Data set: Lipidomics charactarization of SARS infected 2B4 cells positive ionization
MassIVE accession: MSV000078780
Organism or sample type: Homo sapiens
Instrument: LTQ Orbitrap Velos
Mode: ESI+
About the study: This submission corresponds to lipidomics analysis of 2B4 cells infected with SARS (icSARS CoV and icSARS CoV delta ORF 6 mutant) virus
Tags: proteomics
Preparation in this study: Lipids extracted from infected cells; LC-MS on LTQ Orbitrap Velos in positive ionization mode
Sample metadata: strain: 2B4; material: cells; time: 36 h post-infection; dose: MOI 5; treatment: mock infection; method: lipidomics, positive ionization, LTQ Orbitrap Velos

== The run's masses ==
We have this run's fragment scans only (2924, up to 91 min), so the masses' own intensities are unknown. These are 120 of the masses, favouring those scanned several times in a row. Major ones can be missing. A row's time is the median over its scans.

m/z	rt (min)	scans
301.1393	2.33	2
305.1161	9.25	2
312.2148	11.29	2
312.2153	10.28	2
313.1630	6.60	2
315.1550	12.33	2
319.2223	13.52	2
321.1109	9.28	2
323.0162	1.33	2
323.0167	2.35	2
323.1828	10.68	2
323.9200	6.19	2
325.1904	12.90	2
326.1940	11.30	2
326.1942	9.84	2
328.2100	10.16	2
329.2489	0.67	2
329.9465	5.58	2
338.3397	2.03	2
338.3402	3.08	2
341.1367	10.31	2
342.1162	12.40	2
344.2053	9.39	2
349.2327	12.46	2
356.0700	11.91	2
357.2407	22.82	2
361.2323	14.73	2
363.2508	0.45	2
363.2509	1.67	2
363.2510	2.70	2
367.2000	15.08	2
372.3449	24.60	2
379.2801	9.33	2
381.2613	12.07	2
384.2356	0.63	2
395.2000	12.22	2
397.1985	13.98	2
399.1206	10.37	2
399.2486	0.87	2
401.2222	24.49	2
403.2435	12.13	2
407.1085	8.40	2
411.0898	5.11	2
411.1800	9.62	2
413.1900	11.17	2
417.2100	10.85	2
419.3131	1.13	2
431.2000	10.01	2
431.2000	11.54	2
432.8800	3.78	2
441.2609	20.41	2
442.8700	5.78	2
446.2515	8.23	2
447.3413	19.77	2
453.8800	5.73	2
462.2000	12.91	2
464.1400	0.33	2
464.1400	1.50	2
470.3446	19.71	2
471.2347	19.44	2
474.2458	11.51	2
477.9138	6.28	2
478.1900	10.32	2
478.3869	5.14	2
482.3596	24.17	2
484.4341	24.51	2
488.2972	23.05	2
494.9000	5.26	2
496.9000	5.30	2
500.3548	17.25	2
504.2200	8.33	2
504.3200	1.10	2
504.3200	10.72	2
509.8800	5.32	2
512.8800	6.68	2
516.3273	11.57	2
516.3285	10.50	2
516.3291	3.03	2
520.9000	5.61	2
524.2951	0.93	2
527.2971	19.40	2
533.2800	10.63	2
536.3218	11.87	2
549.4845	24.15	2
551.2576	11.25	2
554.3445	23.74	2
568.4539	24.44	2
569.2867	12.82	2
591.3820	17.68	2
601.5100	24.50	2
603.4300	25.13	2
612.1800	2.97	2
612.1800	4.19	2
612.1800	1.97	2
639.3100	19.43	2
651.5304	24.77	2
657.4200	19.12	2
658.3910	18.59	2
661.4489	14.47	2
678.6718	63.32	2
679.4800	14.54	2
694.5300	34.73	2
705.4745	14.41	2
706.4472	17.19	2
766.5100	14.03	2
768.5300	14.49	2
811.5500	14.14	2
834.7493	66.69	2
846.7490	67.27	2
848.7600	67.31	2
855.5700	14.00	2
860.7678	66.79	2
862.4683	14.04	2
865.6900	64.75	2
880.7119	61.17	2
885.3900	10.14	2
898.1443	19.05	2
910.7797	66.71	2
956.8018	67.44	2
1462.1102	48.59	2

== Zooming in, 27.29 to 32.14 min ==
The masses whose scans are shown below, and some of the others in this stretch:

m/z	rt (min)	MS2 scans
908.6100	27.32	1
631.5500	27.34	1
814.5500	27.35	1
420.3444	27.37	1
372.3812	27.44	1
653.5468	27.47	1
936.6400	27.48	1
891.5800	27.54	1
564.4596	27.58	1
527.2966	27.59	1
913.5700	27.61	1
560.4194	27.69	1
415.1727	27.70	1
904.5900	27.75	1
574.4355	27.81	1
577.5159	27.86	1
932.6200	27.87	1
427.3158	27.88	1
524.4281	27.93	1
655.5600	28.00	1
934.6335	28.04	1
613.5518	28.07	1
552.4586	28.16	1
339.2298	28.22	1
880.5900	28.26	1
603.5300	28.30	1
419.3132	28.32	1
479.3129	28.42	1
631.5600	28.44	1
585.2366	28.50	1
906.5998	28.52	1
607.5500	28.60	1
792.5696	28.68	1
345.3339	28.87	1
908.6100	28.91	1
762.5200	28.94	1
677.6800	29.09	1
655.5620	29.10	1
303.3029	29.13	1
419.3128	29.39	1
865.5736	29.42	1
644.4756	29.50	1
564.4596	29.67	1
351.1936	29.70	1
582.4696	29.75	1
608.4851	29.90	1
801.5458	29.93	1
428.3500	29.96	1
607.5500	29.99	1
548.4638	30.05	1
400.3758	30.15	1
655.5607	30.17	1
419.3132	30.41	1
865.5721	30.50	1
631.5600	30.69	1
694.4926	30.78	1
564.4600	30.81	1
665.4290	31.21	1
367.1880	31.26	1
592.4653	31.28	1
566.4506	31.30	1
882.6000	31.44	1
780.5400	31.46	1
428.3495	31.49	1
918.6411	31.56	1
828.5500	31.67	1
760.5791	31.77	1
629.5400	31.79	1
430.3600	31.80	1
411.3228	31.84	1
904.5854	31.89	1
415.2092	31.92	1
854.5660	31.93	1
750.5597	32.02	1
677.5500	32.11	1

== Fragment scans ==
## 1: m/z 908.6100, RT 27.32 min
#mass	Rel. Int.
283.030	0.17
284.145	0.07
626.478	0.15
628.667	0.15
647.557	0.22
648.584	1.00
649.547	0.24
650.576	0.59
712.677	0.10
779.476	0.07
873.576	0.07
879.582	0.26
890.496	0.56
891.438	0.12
Best ion formula, uncertain: C47H91NO13P+. This ion alone may not settle the call.
Peak formulas, by exact mass:
626.478 C32H68NO10+
647.557 C41H75O5+
712.677 C44H90NO5+
873.576 C47H86O12P+
879.582 C45H86NO13P+•

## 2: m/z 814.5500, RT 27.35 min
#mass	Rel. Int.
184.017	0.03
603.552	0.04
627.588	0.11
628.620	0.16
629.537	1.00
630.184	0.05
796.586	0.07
Likely the lipid PS 36:0 (C42H82NO10P, [M+Na]+). This ion alone may not settle the call.
Peak formulas, by exact mass:
603.552 C36H75O6+
627.588 C39H79O5+
628.620 C39H82NO4+

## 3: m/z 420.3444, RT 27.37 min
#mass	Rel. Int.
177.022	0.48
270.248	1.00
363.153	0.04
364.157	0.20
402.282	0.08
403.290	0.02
Best ion formula, uncertain: C26H46NO3+. A better scan would help confirm this. Much of the strong signal is not assigned to this ion.

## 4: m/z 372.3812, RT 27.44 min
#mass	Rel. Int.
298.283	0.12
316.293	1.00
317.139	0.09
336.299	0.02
Best ion formula, uncertain: C23H50NO2+. A better scan would help confirm this. Much of the strong signal is not assigned to this ion.

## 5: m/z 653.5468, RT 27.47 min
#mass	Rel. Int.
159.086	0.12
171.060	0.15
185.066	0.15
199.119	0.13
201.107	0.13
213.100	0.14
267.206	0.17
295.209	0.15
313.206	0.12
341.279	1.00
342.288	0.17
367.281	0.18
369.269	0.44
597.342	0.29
Best ion formula, uncertain: C43H73O4+. A better scan would help confirm this. Much of the strong signal is not assigned to this ion.

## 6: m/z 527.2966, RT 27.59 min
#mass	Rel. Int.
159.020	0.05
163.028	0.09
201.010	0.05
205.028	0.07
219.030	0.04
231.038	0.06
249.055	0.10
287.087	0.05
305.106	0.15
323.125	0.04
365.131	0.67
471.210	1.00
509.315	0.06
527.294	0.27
Best ion formula, uncertain: C31H43O7+. A better scan would help confirm this. Much of the strong signal is not assigned to this ion.

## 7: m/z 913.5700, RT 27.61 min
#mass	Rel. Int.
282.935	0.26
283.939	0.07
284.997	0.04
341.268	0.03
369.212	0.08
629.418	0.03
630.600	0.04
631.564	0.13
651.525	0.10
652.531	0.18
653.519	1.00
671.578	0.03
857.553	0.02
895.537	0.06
Likely the lipid PI 38:2 (C47H87O13P, [M+Na]+). A better scan would help confirm this.
Peak formulas, by exact mass:
284.997 C5H11NaO10P+
369.212 C16H33O9+

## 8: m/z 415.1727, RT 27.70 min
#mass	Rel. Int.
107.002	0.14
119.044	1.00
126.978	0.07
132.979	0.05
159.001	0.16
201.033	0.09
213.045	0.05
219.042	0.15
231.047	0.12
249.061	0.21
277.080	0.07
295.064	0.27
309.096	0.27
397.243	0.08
The ion is C23H27O7+. A better scan would help confirm this. Much of the strong signal is not assigned to this ion.

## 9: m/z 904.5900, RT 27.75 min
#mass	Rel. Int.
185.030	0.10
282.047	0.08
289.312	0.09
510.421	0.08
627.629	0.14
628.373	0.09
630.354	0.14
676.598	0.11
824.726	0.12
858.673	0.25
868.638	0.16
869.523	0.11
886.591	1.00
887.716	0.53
Best ion formula, uncertain: C47H87NO13P+. A better scan would help confirm this.

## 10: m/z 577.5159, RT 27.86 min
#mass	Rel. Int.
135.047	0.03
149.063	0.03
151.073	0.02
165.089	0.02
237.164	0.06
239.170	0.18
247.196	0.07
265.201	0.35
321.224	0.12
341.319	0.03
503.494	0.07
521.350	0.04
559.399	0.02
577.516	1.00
Best ion formula, uncertain: C37H69O4+. A better scan would help confirm this.

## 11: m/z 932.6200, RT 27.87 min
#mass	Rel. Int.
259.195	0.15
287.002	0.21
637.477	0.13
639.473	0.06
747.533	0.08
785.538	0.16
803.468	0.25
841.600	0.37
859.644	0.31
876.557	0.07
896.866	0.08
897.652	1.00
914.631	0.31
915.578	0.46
Best ion formula, uncertain: C49H91NO13P+. A better scan would help confirm this.

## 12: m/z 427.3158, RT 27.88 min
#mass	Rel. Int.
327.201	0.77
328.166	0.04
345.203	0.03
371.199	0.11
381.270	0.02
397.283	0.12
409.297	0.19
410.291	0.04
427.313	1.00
Formula candidates: C23H43N2O5+ 0.34.

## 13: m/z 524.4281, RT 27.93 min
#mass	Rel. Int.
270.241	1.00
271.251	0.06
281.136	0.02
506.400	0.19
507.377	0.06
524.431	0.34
Formula candidates: C31H58NO5+ 0.60.

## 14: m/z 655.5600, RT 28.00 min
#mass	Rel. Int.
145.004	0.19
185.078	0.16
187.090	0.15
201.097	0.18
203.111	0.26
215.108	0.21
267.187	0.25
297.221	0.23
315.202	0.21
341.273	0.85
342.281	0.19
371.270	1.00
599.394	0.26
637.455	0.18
Best ion formula, uncertain: C43H75O4+. A better scan would help confirm this. Much of the strong signal is not assigned to this ion.

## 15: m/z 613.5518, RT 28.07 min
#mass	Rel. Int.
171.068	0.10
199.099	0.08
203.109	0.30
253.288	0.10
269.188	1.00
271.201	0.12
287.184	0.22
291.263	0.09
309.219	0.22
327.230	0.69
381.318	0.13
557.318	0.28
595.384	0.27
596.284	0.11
Best ion formula, uncertain: C41H73O3+. This ion alone may not settle the call.
Peak formulas, by exact mass:
253.288 C18H37+
269.188 C19H25O+
309.219 C22H29O+
327.230 C22H31O2+

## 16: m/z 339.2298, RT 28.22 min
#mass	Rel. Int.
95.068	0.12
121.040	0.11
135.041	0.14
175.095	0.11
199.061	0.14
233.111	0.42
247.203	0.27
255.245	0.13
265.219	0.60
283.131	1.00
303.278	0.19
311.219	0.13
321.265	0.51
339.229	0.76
The ion is C23H31O2+. A better scan would help confirm this. Much of the strong signal is not assigned to this ion.

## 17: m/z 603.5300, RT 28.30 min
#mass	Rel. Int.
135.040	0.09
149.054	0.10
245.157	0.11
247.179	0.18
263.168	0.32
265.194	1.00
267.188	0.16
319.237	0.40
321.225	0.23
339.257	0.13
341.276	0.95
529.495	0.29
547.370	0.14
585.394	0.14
The ion is C39H71O4+. A better scan would help confirm this.

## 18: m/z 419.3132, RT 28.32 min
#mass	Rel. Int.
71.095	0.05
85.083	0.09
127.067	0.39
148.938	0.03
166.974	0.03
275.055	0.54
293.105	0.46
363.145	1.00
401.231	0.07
The ion is C26H43O4+. A better scan would help confirm this. Much of the strong signal is not assigned to this ion.

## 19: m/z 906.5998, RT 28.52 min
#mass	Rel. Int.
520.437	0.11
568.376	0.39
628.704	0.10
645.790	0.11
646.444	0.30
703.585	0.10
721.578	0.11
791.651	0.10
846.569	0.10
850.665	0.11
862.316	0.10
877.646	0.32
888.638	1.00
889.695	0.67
Best ion formula, uncertain: C47H89NO13P+. This ion alone may not settle the call. Much of the strong signal is not assigned to this ion.

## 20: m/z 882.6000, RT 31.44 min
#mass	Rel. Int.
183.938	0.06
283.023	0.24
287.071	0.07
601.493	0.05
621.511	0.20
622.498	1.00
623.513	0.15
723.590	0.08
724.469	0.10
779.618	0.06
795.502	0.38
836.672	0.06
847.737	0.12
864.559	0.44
Likely the lipid PI 36:1 (C45H85O13P, [M+NH4]+). This ion alone may not settle the call.
Peak formulas, by exact mass:
287.071 C19H11O3+
601.493 C35H70O5P+
623.513 C38H72O4P+
724.469 C36H71NO11P+
795.502 C40H76O13P+

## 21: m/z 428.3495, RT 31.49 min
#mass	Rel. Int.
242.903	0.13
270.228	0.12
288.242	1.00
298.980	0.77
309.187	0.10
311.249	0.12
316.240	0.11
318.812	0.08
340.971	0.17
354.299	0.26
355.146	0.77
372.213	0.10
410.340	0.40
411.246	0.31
Best ion formula, uncertain: C28H46NO2+. Much of the strong signal is not assigned to this ion.

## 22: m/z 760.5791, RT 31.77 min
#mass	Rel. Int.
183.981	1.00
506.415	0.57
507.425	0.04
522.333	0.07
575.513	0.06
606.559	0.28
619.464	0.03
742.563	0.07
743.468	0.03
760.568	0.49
The ion is C42H83NO8P+. A better scan would help confirm this.

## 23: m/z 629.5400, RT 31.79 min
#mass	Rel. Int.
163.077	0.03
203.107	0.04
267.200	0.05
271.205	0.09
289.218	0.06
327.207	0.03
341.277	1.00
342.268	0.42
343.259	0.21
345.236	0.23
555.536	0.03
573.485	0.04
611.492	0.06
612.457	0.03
Best ion formula, uncertain: C41H71O4+. The selected precursor is its M+2 isotope peak.

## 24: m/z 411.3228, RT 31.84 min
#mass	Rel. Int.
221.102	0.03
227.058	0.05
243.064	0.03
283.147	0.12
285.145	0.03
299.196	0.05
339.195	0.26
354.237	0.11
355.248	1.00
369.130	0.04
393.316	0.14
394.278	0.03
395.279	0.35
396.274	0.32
Best ion formula, uncertain: C28H43O2+. A better scan would help confirm this. Much of the strong signal is not assigned to this ion.

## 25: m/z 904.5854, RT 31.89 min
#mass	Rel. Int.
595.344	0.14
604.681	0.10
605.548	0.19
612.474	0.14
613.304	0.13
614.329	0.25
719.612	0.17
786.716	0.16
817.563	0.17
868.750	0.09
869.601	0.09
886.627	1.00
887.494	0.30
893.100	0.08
Best ion formula, uncertain: C47H87NO13P+. A better scan would help confirm this.

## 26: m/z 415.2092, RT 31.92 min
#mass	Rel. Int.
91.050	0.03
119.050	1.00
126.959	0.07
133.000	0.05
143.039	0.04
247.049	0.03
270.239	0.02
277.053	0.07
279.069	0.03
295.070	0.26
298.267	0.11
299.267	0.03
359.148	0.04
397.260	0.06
Best ion formula, uncertain: C24H31O6+.
Structure candidates for C24H30O6 [M+H]+, most likely first:
Cc1cccc(C(=O)OOC(C)(C)CCC(C)(C)OOC(=O)c2cccc(C)c2)c1, p=17%
none of these, p=83%
Peak formulas, by exact mass:
119.050 C8H7O+

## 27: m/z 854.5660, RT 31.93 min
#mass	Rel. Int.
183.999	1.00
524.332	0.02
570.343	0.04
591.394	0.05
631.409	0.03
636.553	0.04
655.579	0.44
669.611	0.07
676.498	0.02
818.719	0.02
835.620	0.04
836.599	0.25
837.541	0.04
Tentatively the lipid PC 42:10 (C50H80NO8P, [M+H]+). A better scan would help confirm this.
Peak formulas, by exact mass:
183.999 C3H7NO6P+
591.394 C38H56O3P+
636.553 C39H74NO5+
655.579 C47H75O+

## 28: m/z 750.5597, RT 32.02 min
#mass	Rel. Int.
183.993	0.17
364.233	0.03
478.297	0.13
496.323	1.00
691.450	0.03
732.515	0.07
Best ion formula, uncertain: C40H81NO9P+. A better scan would help confirm this. Much of the strong signal is not assigned to this ion.

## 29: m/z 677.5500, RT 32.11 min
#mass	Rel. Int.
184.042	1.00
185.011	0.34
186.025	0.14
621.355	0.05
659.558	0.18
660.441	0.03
Likely the lipid SM 32:0;O2 (C37H77N2O6P, [M+H]+). A better scan would help confirm this.

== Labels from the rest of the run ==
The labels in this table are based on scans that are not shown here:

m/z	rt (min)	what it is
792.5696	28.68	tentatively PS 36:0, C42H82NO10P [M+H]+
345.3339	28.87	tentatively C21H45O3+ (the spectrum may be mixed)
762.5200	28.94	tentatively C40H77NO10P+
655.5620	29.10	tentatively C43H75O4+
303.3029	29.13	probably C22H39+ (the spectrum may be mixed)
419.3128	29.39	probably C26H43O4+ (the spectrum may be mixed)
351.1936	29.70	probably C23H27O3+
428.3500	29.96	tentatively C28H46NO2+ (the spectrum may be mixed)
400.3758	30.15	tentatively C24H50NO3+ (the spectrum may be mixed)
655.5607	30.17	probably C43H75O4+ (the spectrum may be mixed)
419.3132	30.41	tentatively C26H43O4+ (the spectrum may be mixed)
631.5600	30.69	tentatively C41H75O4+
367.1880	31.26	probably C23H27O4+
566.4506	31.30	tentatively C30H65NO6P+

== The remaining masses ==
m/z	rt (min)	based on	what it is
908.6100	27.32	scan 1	tentatively C47H91NO13P+
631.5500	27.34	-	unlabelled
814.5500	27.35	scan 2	likely PS 36:0, C42H82NO10P [M+Na]+
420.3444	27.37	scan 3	tentatively C26H46NO3+ (the spectrum may be mixed)
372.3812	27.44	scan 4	tentatively C23H50NO2+ (the spectrum may be mixed)
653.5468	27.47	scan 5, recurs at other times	tentatively C43H73O4+ (the spectrum may be mixed) (perhaps background, or a peak's tail)
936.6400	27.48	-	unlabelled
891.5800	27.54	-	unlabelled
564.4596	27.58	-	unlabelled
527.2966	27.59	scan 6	tentatively C31H43O7+ (the spectrum may be mixed)
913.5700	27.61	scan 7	likely PI 38:2, C47H87O13P [M+Na]+
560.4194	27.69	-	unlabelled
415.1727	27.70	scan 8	probably C23H27O7+ (the spectrum may be mixed)
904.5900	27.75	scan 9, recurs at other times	tentatively C47H87NO13P+ (perhaps background, or a peak's tail)
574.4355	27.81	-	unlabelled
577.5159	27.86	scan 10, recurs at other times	tentatively C37H69O4+ (perhaps background, or a peak's tail)
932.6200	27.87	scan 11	tentatively C49H91NO13P+
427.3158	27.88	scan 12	unlabelled
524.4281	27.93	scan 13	unlabelled
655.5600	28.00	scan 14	tentatively C43H75O4+ (the spectrum may be mixed)
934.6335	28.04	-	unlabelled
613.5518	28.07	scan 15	tentatively C41H73O3+
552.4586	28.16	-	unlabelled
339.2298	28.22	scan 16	probably C23H31O2+ (the spectrum may be mixed)
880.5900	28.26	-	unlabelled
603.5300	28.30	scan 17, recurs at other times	probably C39H71O4+ (perhaps background, or a peak's tail)
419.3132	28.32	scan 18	probably C26H43O4+ (the spectrum may be mixed)
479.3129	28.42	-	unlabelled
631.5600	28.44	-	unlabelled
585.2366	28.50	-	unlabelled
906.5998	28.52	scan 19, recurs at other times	tentatively C47H89NO13P+ (the spectrum may be mixed) (perhaps background, or a peak's tail)
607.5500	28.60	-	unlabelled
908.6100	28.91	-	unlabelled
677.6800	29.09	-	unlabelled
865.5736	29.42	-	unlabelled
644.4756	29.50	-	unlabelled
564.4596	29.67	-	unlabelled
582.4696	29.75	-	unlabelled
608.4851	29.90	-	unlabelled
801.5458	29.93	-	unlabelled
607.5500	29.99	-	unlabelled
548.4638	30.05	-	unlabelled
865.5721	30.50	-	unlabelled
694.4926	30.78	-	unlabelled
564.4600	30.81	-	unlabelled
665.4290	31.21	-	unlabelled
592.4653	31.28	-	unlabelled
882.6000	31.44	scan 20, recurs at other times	likely PI 36:1, C45H85O13P [M+NH4]+ (perhaps background, or a peak's tail)
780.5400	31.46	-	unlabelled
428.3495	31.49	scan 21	tentatively C28H46NO2+ (the spectrum may be mixed)
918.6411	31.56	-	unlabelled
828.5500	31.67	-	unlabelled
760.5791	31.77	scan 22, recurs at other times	probably C42H83NO8P+ (perhaps background, or a peak's tail)
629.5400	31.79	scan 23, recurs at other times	perhaps an isotope peak of C41H71O4+ (perhaps background, or a peak's tail)
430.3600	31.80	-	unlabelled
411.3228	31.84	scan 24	tentatively C28H43O2+ (the spectrum may be mixed)
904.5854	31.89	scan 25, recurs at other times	tentatively C47H87NO13P+ (perhaps background, or a peak's tail)
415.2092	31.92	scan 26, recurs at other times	tentatively C24H31O6+ (perhaps background, or a peak's tail)
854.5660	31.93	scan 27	tentatively PC 42:10, C50H80NO8P [M+H]+
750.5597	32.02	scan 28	tentatively C40H81NO9P+ (the spectrum may be mixed)
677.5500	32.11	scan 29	likely SM 32:0;O2, C37H77N2O6P [M+H]+